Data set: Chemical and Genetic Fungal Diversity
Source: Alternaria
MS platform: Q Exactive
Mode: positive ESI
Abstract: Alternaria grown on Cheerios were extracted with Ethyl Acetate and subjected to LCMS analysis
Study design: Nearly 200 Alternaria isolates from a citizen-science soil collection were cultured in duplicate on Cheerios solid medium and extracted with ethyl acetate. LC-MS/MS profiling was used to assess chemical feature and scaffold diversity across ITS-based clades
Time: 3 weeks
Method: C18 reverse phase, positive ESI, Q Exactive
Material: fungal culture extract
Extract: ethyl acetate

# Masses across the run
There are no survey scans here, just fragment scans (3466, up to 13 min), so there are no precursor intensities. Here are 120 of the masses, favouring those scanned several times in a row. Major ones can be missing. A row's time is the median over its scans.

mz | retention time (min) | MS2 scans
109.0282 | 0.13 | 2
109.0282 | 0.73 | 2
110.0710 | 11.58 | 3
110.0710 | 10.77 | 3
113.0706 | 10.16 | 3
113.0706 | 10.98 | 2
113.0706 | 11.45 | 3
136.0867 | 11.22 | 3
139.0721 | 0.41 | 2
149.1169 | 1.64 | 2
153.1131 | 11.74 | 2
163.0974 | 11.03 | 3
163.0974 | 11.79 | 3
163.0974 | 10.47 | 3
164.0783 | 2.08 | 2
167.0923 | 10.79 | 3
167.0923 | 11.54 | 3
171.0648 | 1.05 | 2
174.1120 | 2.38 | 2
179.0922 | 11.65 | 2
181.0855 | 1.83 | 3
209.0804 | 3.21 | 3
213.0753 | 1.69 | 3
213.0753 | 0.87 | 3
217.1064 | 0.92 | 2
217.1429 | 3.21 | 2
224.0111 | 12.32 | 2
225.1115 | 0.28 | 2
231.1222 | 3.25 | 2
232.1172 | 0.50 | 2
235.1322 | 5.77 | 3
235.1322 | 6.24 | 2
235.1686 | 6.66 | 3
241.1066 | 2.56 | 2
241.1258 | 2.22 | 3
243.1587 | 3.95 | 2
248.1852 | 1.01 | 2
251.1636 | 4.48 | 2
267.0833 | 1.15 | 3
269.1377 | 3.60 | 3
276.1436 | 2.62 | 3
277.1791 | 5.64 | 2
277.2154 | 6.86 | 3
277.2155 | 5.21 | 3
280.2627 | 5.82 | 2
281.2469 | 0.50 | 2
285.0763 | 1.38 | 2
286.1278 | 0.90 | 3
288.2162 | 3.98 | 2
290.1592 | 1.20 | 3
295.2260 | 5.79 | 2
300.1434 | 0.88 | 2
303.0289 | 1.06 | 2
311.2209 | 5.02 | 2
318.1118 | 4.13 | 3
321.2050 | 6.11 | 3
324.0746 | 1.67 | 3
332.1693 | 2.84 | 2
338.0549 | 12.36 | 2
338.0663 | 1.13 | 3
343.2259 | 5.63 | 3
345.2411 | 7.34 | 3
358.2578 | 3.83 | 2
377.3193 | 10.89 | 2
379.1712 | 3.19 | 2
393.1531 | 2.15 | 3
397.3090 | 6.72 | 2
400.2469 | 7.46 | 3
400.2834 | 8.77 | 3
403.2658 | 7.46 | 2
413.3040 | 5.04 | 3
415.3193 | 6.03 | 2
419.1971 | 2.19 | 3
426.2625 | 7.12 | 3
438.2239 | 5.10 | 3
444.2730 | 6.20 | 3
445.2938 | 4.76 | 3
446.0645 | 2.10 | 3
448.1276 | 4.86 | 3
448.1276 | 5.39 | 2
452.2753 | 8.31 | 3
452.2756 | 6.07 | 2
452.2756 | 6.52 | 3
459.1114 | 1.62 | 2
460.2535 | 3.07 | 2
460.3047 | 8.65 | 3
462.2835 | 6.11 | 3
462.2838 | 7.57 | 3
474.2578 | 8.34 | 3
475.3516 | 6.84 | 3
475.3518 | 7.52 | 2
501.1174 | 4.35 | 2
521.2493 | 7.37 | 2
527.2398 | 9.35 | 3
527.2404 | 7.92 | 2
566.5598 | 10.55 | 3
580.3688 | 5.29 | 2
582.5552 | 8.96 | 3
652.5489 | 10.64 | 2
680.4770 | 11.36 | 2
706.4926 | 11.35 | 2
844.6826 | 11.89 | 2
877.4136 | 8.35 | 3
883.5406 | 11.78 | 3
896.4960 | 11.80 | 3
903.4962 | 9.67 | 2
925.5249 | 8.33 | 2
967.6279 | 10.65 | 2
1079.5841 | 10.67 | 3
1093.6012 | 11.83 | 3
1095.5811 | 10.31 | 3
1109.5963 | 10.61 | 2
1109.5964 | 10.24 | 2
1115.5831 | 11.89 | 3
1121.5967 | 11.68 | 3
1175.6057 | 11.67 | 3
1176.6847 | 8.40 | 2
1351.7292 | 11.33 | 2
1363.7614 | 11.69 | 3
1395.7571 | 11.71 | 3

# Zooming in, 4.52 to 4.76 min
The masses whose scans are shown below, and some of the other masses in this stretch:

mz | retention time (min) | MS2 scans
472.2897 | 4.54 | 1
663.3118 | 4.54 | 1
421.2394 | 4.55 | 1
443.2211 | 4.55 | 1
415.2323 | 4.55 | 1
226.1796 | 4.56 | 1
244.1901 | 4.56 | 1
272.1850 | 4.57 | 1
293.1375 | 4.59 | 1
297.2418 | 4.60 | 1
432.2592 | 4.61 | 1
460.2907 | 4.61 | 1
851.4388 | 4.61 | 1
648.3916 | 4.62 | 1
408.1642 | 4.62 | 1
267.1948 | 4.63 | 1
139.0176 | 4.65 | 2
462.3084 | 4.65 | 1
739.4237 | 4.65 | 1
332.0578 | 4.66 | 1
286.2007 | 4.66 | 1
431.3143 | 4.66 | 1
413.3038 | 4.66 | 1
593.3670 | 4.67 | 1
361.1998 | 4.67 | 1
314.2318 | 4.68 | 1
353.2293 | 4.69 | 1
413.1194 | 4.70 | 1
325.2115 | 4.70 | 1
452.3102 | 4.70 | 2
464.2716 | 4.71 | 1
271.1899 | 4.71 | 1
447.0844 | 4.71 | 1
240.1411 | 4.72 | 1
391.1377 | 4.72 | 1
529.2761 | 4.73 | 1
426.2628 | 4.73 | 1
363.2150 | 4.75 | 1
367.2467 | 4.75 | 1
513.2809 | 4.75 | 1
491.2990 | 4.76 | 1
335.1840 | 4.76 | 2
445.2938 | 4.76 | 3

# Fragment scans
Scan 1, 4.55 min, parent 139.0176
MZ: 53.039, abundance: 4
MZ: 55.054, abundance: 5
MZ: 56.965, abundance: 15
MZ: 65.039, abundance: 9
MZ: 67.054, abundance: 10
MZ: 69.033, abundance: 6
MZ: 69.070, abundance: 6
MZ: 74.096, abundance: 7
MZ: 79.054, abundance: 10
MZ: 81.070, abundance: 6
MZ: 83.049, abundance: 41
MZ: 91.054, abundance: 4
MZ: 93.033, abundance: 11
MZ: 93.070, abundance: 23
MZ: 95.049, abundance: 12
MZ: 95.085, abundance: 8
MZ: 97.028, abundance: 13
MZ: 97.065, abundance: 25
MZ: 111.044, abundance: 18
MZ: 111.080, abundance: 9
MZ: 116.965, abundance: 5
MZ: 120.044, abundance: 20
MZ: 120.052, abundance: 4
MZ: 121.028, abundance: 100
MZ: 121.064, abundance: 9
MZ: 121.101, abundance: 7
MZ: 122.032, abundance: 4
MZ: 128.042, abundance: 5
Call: Reads as calcium adduct ion (CaC4H7N2O+). This scan alone may not settle the call. (p = 0.77)

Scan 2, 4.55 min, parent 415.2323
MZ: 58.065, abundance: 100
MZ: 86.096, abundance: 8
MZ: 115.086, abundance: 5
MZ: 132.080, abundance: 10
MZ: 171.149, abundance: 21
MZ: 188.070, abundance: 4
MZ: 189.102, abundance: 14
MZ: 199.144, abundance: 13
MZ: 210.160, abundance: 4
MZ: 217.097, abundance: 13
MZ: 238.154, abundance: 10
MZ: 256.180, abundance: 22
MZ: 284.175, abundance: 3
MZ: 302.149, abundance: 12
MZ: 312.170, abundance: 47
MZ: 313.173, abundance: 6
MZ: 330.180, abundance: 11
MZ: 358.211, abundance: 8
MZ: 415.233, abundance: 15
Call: Tentoxin, C22H30N4O4, [M+H]+, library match (level 2). SMILES CC(C)CC1NC(=O)C(C)N(C)C(=O)CNC(=O)C(=Cc2ccccc2)N(C)C1=O Regioisomers cannot be ruled out by MS2. (Organic acids and derivatives / Carboxylic acids and derivatives).
Assigned peaks:
- m/z 415.233 C22H31N4O4+ precursor
- m/z 358.211 C20H28N3O3+
- m/z 330.180 C18H24N3O3+
- m/z 312.170 C18H22N3O2+
- m/z 302.149 C16H20N3O3+
- m/z 284.175 C17H22N3O+
- m/z 256.180 C16H22N3+
- m/z 238.154 C12H20N3O2+
- m/z 217.097 C12H13N2O2+
- m/z 210.160 C11H20N3O+
- m/z 199.144 C10H19N2O2+
- m/z 189.102 C11H13N2O+
- m/z 188.070 C11H10NO2+
- m/z 171.149 C9H19N2O+
- m/z 132.080 C9H10N+
- m/z 115.086 C5H11N2O+
- m/z 86.096 C5H12N+
- m/z 58.065 C3H8N+

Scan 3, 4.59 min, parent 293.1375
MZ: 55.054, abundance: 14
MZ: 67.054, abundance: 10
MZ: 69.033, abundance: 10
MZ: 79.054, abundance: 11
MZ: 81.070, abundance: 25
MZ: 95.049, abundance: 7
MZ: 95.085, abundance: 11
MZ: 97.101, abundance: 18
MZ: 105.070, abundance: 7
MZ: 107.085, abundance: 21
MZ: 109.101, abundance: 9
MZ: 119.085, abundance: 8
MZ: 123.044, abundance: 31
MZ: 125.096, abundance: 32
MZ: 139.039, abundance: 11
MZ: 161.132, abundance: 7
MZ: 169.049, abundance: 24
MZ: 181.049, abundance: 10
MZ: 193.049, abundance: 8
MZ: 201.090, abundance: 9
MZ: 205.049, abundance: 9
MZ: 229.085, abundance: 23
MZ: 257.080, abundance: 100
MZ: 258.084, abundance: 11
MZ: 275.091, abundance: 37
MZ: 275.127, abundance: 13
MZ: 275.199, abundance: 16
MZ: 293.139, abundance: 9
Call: The ion is C16H21O5+. (p = 1.00).
Assigned peaks:
- m/z 293.139 C16H21O5+ precursor
- m/z 275.127 C16H19O4+
- m/z 229.085 C14H13O3+
- m/z 205.049 C11H9O4+
- m/z 201.090 C13H13O2+
- m/z 193.049 C10H9O4+
- m/z 181.049 C9H9O4+
- m/z 169.049 C8H9O4+
- m/z 161.132 C12H17+
- m/z 139.039 C7H7O3+
- m/z 125.096 C8H13O+
- m/z 123.044 C7H7O2+
- m/z 119.085 C9H11+
- m/z 109.101 C8H13+
- m/z 107.085 C8H11+
- m/z 105.070 C8H9+
- m/z 97.101 C7H13+
- m/z 95.085 C7H11+
- m/z 95.049 C6H7O+
- m/z 81.070 C6H9+
- m/z 79.054 C6H7+
- m/z 69.033 C4H5O+
- m/z 67.054 C5H7+
- m/z 55.054 C4H7+

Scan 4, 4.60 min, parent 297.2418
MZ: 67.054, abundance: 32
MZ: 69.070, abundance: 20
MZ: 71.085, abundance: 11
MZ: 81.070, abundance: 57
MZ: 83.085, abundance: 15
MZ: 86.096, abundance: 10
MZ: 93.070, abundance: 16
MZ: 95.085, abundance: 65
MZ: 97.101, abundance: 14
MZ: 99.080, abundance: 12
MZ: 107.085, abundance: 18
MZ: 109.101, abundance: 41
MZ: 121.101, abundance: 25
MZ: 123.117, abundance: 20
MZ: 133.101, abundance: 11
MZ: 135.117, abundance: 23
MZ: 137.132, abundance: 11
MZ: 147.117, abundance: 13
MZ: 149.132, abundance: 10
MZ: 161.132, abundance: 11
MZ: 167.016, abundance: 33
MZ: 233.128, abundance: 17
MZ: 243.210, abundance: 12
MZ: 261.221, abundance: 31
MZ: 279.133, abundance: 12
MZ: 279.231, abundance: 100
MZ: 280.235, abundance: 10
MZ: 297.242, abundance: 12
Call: Losses from the precursor: H2O to 279.231, 2 H2O to 261.221, 3 H2O to 243.210. Small ions: 149.132 C11H17+, 137.132 C10H17+, 135.117 C10H15+, 123.117 C9H15+, 121.101 C9H13+, 109.101 C8H13+, 107.085 C8H11+, 99.080 C6H11O+, 97.101 C7H13+, 95.085 C7H11+, 93.070 C7H9+, 86.096 C5H12N+, 83.085 C6H11+, 81.070 C6H9+, 71.085 C5H11+, 69.070 C5H9+, 67.054 C5H7+. No formula scored well. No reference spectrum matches.

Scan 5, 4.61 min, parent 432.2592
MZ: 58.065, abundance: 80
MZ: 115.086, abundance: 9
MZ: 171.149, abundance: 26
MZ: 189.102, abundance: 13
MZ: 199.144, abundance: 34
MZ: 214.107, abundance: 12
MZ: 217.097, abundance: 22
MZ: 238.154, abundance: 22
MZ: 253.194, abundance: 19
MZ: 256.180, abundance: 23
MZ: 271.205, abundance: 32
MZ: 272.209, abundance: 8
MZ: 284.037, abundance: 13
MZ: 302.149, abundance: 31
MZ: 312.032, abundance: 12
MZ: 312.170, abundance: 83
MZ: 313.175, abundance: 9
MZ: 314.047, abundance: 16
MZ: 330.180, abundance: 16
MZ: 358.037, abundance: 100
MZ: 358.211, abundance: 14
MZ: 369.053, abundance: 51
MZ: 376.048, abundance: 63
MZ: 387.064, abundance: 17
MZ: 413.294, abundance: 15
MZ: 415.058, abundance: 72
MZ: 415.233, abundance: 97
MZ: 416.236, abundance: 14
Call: Appears at about the same time as scan 2, and together they fit one molecule, C22H30N4O4, as [M+H]+ there and [M+NH4]+ here. So this ion is probably C22H34N5O4+.
Assigned peaks:
- m/z 415.233 C22H31N4O4+
- m/z 358.211 C20H28N3O3+
- m/z 330.180 C18H24N3O3+
- m/z 312.170 C18H22N3O2+
- m/z 302.149 C16H20N3O3+
- m/z 271.205 C19H27O+
- m/z 256.180 C16H22N3+
- m/z 253.194 C19H25+
- m/z 238.154 C12H20N3O2+
- m/z 217.097 C12H13N2O2+
- m/z 199.144 C10H19N2O2+
- m/z 189.102 C11H13N2O+
- m/z 171.149 C9H19N2O+
- m/z 115.086 C5H11N2O+
- m/z 58.065 C3H8N+

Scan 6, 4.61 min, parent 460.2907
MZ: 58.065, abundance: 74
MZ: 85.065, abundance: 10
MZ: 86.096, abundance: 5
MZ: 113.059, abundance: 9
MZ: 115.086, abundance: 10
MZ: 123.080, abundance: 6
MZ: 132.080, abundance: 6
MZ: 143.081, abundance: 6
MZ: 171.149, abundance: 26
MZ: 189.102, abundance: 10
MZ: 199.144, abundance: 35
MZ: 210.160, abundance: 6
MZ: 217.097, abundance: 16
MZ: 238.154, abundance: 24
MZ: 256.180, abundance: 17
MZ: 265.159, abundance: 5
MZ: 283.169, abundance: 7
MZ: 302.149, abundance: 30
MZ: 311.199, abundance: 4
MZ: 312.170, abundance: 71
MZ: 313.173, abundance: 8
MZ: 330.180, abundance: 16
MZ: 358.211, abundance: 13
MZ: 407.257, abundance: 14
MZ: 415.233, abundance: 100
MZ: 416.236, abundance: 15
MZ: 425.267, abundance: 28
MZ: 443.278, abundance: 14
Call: Losses from the precursor: C2H7N to 415.233. Small ions: 171.149 C9H19N2O+, 143.081 C6H11N2O2+, 132.080 C9H10N+, 123.080 C8H11O+, 115.086 C5H11N2O+, 113.059 C6H9O2+, 85.065 C5H9O+, 58.065 C3H8N+. Tentative formulas, best first: C24H38N5O4+ 0.14. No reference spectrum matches.

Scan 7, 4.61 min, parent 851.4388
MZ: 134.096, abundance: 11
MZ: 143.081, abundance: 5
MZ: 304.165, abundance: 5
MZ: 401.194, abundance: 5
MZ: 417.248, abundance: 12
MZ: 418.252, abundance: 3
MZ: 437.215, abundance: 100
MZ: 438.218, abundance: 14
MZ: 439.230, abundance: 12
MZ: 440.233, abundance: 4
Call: Elutes with scan 2, and together they fit one molecule, C22H30N4O4, as [M+H]+ there and [2M+Na]+ here. Tentatively Tentoxin, CC(C)CC1NC(=O)C(C)N(C)C(=O)CNC(=O)C(=Cc2ccccc2)N(C)C1=O or a related isomer (C22H30N4O4, [2M+Na]+). Another ion of the same compound would help confirm this. (p = 0.54).
Assigned peaks:
- m/z 304.165 C16H22N3O3+
- m/z 143.081 C6H11N2O2+
- m/z 134.096 C9H12N+

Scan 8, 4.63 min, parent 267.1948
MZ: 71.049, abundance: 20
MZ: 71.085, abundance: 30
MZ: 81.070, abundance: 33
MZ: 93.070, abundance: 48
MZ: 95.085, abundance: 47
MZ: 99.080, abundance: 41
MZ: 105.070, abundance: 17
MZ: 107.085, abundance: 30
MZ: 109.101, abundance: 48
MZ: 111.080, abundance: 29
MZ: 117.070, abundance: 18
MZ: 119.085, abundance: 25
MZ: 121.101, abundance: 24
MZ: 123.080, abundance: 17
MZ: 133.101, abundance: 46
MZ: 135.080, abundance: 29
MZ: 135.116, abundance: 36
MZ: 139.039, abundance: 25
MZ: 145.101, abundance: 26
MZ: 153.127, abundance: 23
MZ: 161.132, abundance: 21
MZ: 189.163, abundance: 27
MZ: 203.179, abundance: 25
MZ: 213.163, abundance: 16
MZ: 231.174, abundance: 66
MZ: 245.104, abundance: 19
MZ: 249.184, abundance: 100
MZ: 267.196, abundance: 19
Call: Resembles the [M+H]+ spectrum of 1-methyl-4-(6-methylhept-5-en-2-yl)-2,3-dioxabicyclo[2.2.2]oct-5-ene (CC(C)=CCCC(C)C12C=CC(C)(CC1)OO2, m/z 237.1849); the precursor differs by +CH2O. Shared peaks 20, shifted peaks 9. So [M+H]+ of C16H26O3. The formula is firmer than the structure.
Assigned peaks:
- m/z 267.196 C16H27O3+ precursor
- m/z 249.184 C16H25O2+
- m/z 231.174 C16H23O+
- m/z 203.179 C15H23+
- m/z 161.132 C12H17+
- m/z 153.127 C10H17O+
- m/z 145.101 C11H13+
- m/z 135.116 C10H15+
- m/z 135.080 C9H11O+
- m/z 133.101 C10H13+
- m/z 123.080 C8H11O+
- m/z 121.101 C9H13+
- m/z 119.085 C9H11+
- m/z 111.080 C7H11O+
- m/z 109.101 C8H13+
- m/z 107.085 C8H11+
- m/z 105.070 C8H9+
- m/z 99.080 C6H11O+
- m/z 95.085 C7H11+
- m/z 93.070 C7H9+
- m/z 81.070 C6H9+
- m/z 71.049 C4H7O+

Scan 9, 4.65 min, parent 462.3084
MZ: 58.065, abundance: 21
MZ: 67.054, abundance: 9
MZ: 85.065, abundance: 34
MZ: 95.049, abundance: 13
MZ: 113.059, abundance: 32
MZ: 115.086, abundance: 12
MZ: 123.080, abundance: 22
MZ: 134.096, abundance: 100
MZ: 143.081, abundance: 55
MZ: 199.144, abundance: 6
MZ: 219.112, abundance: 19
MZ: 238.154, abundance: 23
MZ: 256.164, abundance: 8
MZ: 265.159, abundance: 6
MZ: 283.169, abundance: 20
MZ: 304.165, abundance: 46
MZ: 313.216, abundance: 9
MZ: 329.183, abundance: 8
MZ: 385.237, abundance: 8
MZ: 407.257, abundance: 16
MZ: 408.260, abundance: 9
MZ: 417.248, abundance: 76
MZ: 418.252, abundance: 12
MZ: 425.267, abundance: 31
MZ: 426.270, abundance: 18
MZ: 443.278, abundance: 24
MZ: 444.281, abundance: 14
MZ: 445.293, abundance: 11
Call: Small ions: 143.081 C6H11N2O2+, 134.096 C9H12N+, 123.080 C8H11O+, 115.086 C5H11N2O+, 113.059 C6H9O2+, 95.049 C6H7O+, 85.065 C5H9O+, 67.054 C5H7+, 58.065 C3H8N+. No formula scored well. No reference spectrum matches.

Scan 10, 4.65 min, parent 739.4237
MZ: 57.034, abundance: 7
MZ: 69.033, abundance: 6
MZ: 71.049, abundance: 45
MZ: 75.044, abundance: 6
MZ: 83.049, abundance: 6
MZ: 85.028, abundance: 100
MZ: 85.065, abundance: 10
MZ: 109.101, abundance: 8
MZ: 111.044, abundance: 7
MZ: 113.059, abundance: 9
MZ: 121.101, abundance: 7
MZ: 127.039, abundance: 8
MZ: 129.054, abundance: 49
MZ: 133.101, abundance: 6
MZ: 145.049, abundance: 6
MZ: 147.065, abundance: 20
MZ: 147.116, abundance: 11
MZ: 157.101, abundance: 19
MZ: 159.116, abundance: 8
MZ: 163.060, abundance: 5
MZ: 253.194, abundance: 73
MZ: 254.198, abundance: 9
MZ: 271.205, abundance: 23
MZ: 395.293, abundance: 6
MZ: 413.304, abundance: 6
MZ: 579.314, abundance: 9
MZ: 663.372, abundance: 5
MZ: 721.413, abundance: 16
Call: Tentatively CC1OC(OC2C(OC3CCC4(C)C(=CCC5C4CCC4(C)C5CC5OC6(CCC(CO)CO6)C(C)C54)C3)OC(CO)C(O)C2O)C(O)C(O)C1O or a related isomer (C39H62O13, [M+H]+). (p = 0.52). Likely class: Steroids and steroid derivatives.
Assigned peaks:
- m/z 721.413 C39H61O12+
- m/z 663.372 C36H55O11+
- m/z 579.314 C31H47O10+
- m/z 413.304 C27H41O3+
- m/z 395.293 C27H39O2+
- m/z 271.205 C19H27O+
- m/z 253.194 C19H25+
- m/z 163.060 C6H11O5+
- m/z 159.116 C12H15+
- m/z 157.101 C12H13+
- m/z 147.116 C11H15+
- m/z 147.065 C6H11O4+
- m/z 145.049 C6H9O4+
- m/z 133.101 C10H13+
- m/z 129.054 C6H9O3+
- m/z 127.039 C6H7O3+
- m/z 121.101 C9H13+
- m/z 113.059 C6H9O2+
- m/z 111.044 C6H7O2+
- m/z 109.101 C8H13+
- m/z 85.065 C5H9O+
- m/z 85.028 C4H5O2+
- m/z 83.049 C5H7O+
- m/z 75.044 C3H7O2+
- m/z 71.049 C4H7O+
- m/z 69.033 C4H5O+
- m/z 57.034 C3H5O+

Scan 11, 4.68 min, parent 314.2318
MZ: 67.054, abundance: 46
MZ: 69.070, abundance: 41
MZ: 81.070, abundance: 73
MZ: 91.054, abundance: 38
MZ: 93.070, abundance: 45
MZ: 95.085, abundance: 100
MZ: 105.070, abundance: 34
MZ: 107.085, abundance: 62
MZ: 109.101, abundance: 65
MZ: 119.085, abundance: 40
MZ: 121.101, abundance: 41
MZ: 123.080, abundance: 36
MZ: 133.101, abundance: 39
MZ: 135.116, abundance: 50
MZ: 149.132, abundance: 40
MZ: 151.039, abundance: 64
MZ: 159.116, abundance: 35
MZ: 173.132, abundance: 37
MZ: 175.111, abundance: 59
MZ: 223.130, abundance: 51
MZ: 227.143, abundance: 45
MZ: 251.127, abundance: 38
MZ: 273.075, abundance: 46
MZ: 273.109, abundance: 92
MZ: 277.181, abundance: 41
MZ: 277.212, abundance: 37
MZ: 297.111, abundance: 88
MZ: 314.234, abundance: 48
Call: Ion formula probably C17H32NO4+. (p = 0.72).
Assigned peaks:
- m/z 314.234 C17H32NO4+ precursor
- m/z 159.116 C12H15+
- m/z 151.039 C8H7O3+
- m/z 149.132 C11H17+
- m/z 135.116 C10H15+
- m/z 133.101 C10H13+
- m/z 123.080 C8H11O+
- m/z 121.101 C9H13+
- m/z 119.085 C9H11+
- m/z 109.101 C8H13+
- m/z 107.085 C8H11+
- m/z 105.070 C8H9+
- m/z 95.085 C7H11+
- m/z 93.070 C7H9+
- m/z 91.054 C7H7+
- m/z 81.070 C6H9+
- m/z 69.070 C5H9+
- m/z 67.054 C5H7+

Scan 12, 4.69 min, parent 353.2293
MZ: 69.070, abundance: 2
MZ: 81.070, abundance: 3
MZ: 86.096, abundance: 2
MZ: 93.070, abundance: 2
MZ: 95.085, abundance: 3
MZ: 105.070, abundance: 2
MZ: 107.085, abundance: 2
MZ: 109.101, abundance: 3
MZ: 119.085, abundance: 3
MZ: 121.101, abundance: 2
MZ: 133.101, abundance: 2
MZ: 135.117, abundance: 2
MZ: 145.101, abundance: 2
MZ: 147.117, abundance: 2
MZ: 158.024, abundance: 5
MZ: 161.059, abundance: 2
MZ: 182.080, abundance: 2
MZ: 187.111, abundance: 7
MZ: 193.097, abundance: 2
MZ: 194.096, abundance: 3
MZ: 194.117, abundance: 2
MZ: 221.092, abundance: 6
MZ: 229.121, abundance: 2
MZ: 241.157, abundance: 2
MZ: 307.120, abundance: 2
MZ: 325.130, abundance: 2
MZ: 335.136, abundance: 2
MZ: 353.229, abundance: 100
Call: Small ions: 147.117 C11H15+, 145.101 C11H13+, 135.117 C10H15+, 133.101 C10H13+, 121.101 C9H13+, 119.085 C9H11+, 109.101 C8H13+, 107.085 C8H11+, 105.070 C8H9+, 95.085 C7H11+, 93.070 C7H9+, 86.096 C5H12N+, 81.070 C6H9+, 69.070 C5H9+. Possible markers: 86.096 (leucine or isoleucine immonium). No formula scored well. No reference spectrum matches.

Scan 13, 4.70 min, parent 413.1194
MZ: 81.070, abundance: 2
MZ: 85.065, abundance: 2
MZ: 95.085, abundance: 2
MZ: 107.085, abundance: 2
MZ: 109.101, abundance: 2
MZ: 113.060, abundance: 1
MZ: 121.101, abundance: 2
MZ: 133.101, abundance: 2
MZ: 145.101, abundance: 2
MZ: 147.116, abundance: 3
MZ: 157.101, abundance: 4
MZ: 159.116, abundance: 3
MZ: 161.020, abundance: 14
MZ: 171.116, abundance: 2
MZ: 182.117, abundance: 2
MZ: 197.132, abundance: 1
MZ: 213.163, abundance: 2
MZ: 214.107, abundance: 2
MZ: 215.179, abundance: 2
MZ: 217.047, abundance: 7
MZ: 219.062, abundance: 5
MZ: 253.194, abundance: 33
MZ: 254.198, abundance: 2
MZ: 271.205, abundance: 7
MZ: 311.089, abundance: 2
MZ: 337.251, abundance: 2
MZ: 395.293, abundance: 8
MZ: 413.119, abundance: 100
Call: Likely formula C20H22O8 ([M+Na]+, ion C20H22NaO8+).

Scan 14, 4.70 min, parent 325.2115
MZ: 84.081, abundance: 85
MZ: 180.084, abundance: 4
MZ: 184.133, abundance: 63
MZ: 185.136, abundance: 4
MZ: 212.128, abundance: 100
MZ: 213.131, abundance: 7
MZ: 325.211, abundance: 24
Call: Ion formula probably C17H29N2O4+. May be an in-source fragment. (p = 0.57).
Assigned peaks:
- m/z 325.211 C17H29N2O4+ precursor
- m/z 212.128 C11H18NO3+
- m/z 184.133 C10H18NO2+
- m/z 84.081 C5H10N+

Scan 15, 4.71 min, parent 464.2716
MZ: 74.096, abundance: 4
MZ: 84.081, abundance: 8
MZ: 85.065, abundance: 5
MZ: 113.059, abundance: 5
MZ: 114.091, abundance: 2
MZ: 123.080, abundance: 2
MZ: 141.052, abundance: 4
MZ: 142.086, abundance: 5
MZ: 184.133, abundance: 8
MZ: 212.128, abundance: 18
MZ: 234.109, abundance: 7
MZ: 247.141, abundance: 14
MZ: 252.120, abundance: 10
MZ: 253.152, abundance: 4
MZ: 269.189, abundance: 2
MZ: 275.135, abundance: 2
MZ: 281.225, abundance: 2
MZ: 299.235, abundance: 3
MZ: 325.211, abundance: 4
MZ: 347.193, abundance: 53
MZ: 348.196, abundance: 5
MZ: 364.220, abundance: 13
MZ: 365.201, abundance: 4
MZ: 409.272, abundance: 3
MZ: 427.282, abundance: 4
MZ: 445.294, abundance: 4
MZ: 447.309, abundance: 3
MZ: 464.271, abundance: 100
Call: Likely formula C22H39N3O6 ([M+Na]+, ion C22H39N3NaO6+). (p = 0.96).
Assigned peaks:
- m/z 464.271 C22H39N3NaO6+ precursor
- m/z 364.220 C17H31N3NaO4+
- m/z 347.193 C17H28N2NaO4+
- m/z 325.211 C17H29N2O4+
- m/z 299.235 C21H31O+
- m/z 281.225 C21H29+
- m/z 275.135 C13H20N2NaO3+
- m/z 269.189 C19H25O+
- m/z 253.152 C11H22N2NaO3+
- m/z 252.120 C11H19NNaO4+
- m/z 247.141 C12H20N2NaO2+
- m/z 234.109 C11H17NNaO3+
- m/z 212.128 C11H18NO3+
- m/z 184.133 C10H18NO2+
- m/z 142.086 C7H12NO2+
- m/z 141.052 C5H10NaO3+
- m/z 123.080 C8H11O+
- m/z 114.091 C6H12NO+
- m/z 113.059 C6H9O2+
- m/z 85.065 C5H9O+
- m/z 84.081 C5H10N+
- m/z 74.096 C4H12N+

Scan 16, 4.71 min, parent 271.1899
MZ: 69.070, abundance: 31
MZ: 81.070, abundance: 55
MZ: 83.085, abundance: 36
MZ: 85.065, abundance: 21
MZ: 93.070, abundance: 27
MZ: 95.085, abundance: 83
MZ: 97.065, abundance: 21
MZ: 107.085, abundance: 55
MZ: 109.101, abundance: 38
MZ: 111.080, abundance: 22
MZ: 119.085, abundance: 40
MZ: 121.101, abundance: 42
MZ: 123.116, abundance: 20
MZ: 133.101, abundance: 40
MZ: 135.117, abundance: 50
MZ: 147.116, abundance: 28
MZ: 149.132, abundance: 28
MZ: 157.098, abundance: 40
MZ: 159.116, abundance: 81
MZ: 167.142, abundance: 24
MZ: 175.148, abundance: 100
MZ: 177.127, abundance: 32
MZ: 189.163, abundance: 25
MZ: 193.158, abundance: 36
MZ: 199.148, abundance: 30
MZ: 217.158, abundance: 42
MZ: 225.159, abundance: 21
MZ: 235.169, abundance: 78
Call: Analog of methyl (2E,6E,10R)-10,11-dihydroxy-3,7,11-trimethyldodeca-2,6-dienoate (COC(=O)C=C(C)CCC=C(C)CCC(O)C(C)(C)O); mass difference -14.0157, -CH2. 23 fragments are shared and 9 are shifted. Likely C15H26O4, observed as [M+H]+. The formula is firmer than the structure.
Assigned peaks:
- m/z 235.169 C15H23O2+
- m/z 217.158 C15H21O+
- m/z 199.148 C15H19+
- m/z 193.158 C13H21O+
- m/z 189.163 C14H21+
- m/z 175.148 C13H19+
- m/z 159.116 C12H15+
- m/z 149.132 C11H17+
- m/z 147.116 C11H15+
- m/z 135.117 C10H15+
- m/z 133.101 C10H13+
- m/z 123.116 C9H15+
- m/z 121.101 C9H13+
- m/z 119.085 C9H11+
- m/z 111.080 C7H11O+
- m/z 109.101 C8H13+
- m/z 107.085 C8H11+
- m/z 97.065 C6H9O+
- m/z 95.085 C7H11+
- m/z 93.070 C7H9+
- m/z 83.085 C6H11+
- m/z 81.070 C6H9+
- m/z 69.070 C5H9+

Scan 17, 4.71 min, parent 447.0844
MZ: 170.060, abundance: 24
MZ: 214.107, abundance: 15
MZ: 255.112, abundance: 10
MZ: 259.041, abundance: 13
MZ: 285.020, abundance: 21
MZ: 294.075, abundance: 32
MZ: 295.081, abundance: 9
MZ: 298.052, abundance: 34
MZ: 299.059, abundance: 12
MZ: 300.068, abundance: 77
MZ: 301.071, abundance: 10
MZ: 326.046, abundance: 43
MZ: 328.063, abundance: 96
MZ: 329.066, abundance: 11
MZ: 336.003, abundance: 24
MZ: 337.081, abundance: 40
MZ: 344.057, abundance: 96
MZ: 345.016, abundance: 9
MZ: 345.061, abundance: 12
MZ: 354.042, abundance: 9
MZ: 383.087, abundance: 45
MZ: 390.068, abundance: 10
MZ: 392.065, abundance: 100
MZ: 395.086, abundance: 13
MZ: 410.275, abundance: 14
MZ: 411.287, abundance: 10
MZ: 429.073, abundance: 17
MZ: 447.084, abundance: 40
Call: Likely formula C20H18N2O8S ([M+H]+, ion C20H19N2O8S+). (p = 0.81).
Assigned peaks:
- m/z 447.084 C20H19N2O8S+ precursor
- m/z 429.073 C20H17N2O7S+
- m/z 395.086 C20H15N2O7+
- m/z 392.065 C17H16N2O7S+•
- m/z 383.087 C19H15N2O7+
- m/z 354.042 C18H12NO5S+
- m/z 345.016 C15H9N2O6S+
- m/z 344.057 C17H14NO5S+
- m/z 337.081 C18H13N2O5+
- m/z 336.003 C13H8N2O7S+•
- m/z 328.063 C17H14NO4S+
- m/z 300.068 C16H14NO3S+
- m/z 298.052 C16H12NO3S+
- m/z 294.075 C17H12NO4+
- m/z 285.020 C15H9O4S+
- m/z 259.041 C14H11O3S+
- m/z 255.112 C15H15N2O2+
- m/z 170.060 C11H8NO+

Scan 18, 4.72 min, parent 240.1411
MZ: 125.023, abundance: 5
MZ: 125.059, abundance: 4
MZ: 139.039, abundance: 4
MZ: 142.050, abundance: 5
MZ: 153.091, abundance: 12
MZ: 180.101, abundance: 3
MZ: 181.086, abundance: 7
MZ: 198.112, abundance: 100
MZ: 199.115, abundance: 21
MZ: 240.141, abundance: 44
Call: Ion formula probably C12H19N2O3+. The selected precursor is its M+1 isotope peak. (p = 0.78)

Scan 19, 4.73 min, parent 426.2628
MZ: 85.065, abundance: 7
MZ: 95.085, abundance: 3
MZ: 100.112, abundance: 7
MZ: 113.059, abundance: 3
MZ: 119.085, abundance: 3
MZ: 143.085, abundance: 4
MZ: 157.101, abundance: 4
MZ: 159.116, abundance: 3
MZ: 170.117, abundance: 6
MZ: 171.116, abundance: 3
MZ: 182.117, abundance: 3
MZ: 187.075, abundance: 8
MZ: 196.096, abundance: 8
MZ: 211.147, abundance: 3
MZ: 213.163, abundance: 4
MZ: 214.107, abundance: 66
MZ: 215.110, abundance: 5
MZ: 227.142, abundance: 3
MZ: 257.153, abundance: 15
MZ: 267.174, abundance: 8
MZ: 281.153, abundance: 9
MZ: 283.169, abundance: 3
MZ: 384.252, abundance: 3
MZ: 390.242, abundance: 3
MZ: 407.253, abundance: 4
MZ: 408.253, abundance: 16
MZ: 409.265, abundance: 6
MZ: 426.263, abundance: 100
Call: The ion is C26H36NO4+. (p = 1.00).
Assigned peaks:
- m/z 426.263 C26H36NO4+ precursor
- m/z 408.253 C26H34NO3+
- m/z 390.242 C26H32NO2+
- m/z 384.252 C24H34NO3+
- m/z 283.169 C19H23O2+
- m/z 281.153 C19H21O2+
- m/z 267.174 C19H23O+
- m/z 257.153 C17H21O2+
- m/z 227.142 C16H19O+
- m/z 214.107 C10H16NO4+
- m/z 213.163 C16H21+
- m/z 211.147 C16H19+
- m/z 196.096 C10H14NO3+
- m/z 187.075 C12H11O2+
- m/z 170.117 C9H16NO2+
- m/z 159.116 C12H15+
- m/z 157.101 C12H13+
- m/z 143.085 C11H11+
- m/z 119.085 C9H11+
- m/z 113.059 C6H9O2+
- m/z 100.112 C6H14N+
- m/z 85.065 C5H9O+

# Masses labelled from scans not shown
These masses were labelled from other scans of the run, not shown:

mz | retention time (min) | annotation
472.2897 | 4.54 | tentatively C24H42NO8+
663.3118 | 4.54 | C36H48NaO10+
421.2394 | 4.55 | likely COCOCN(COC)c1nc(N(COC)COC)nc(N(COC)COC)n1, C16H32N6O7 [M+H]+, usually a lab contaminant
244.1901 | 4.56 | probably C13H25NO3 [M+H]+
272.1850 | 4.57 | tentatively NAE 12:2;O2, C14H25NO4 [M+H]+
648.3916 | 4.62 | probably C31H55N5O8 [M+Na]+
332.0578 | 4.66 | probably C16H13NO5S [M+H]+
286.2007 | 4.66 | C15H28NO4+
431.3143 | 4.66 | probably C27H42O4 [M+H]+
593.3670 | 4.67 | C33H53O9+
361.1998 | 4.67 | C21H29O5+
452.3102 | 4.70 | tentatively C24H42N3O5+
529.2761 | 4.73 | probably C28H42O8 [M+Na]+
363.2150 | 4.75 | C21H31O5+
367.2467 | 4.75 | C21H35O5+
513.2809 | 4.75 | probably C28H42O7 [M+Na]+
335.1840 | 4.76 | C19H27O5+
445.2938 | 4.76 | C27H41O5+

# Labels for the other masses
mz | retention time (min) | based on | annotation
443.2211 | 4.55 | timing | probably [M+Na]+ of the molecule that gives 421.2394 (likely COCOCN(COC)c1nc(N(COC)COC)nc(N(COC)COC)n1), usually a lab contaminant
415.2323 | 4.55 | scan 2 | putatively Tentoxin or an isomer, C22H30N4O4 [M+H]+
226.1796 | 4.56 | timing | probably [M+H-H2O]+ of the molecule that gives 244.1901 (C13H25NO3)
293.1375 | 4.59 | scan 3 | C16H21O5+
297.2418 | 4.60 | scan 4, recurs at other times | unknown (perhaps background, or a peak's tail)
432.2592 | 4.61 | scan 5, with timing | probably [M+NH4]+ of the molecule that gives 415.2323 (putatively Tentoxin or an isomer)
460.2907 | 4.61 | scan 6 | unknown
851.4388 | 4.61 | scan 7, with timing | probably [2M+Na]+ of the molecule that gives 415.2323 (putatively Tentoxin or an isomer)
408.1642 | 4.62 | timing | probably [M+NH4]+ of the molecule that gives 413.1194 (C20H22O8)
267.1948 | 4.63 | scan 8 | probably C16H26O3 [M+H]+
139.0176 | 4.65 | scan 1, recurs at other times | probably a calcium adduct ion (perhaps background, or a peak's tail)
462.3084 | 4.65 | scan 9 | unknown
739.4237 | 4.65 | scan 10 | tentatively CC1OC(OC2C(OC3CCC4(C)C(=CCC5C4CCC4(C)C5CC5OC6(CCC(CO)CO6)C(C)C54)C3)OC(CO)C(O)C2O)C(O)C(O)C1O or an isomer, C39H62O13 [M+H]+
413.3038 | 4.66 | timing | probably [M+H-H2O]+ of the molecule that gives 431.3143 (C27H42O4)
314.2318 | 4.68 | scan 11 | tentatively C17H32NO4+
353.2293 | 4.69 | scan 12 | unknown
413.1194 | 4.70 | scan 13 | probably C20H22O8 [M+Na]+
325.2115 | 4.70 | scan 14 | tentatively C17H29N2O4+
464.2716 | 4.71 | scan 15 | probably C22H39N3O6 [M+Na]+
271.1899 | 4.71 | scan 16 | probably C15H26O4 [M+H]+
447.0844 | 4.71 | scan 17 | probably C20H18N2O8S [M+H]+
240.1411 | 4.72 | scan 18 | perhaps an isotope peak of C12H19N2O3+
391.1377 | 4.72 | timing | probably [M+H]+ of the molecule that gives 413.1194 (C20H22O8)
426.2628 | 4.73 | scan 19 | C26H36NO4+
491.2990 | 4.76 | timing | probably [M+H]+ of the molecule that gives 513.2809 (C28H42O7)

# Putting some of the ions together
- At 4.55 min, 2 masses probably come from one molecule, likely COCOCN(COC)c1nc(N(COC)COC)nc(N(COC)COC)n1 (C16H32N6O7), usually a lab contaminant: 421.2394 [M+H]+ and 443.2211 [M+Na]+.
- At 4.55 min, 3 masses probably come from one molecule, putatively Tentoxin or an isomer (C22H30N4O4): 415.2323 [M+H]+, 432.2592 [M+NH4]+ and 851.4388 [2M+Na]+.
- At 4.56 min, 2 masses probably come from one molecule, C13H25NO3: 244.1901 [M+H]+ and 226.1796 [M+H-H2O]+.
- At 4.66 min, 2 masses probably come from one molecule, C27H42O4: 431.3143 [M+H]+ and 413.3038 [M+H-H2O]+.
- At 4.70 min, 3 masses probably come from one molecule, C20H22O8: 413.1194 [M+Na]+, 391.1377 [M+H]+ and 408.1642 [M+NH4]+.
- At 4.75 min, 2 masses probably come from one molecule, C28H42O7: 513.2809 [M+Na]+ and 491.2990 [M+H]+.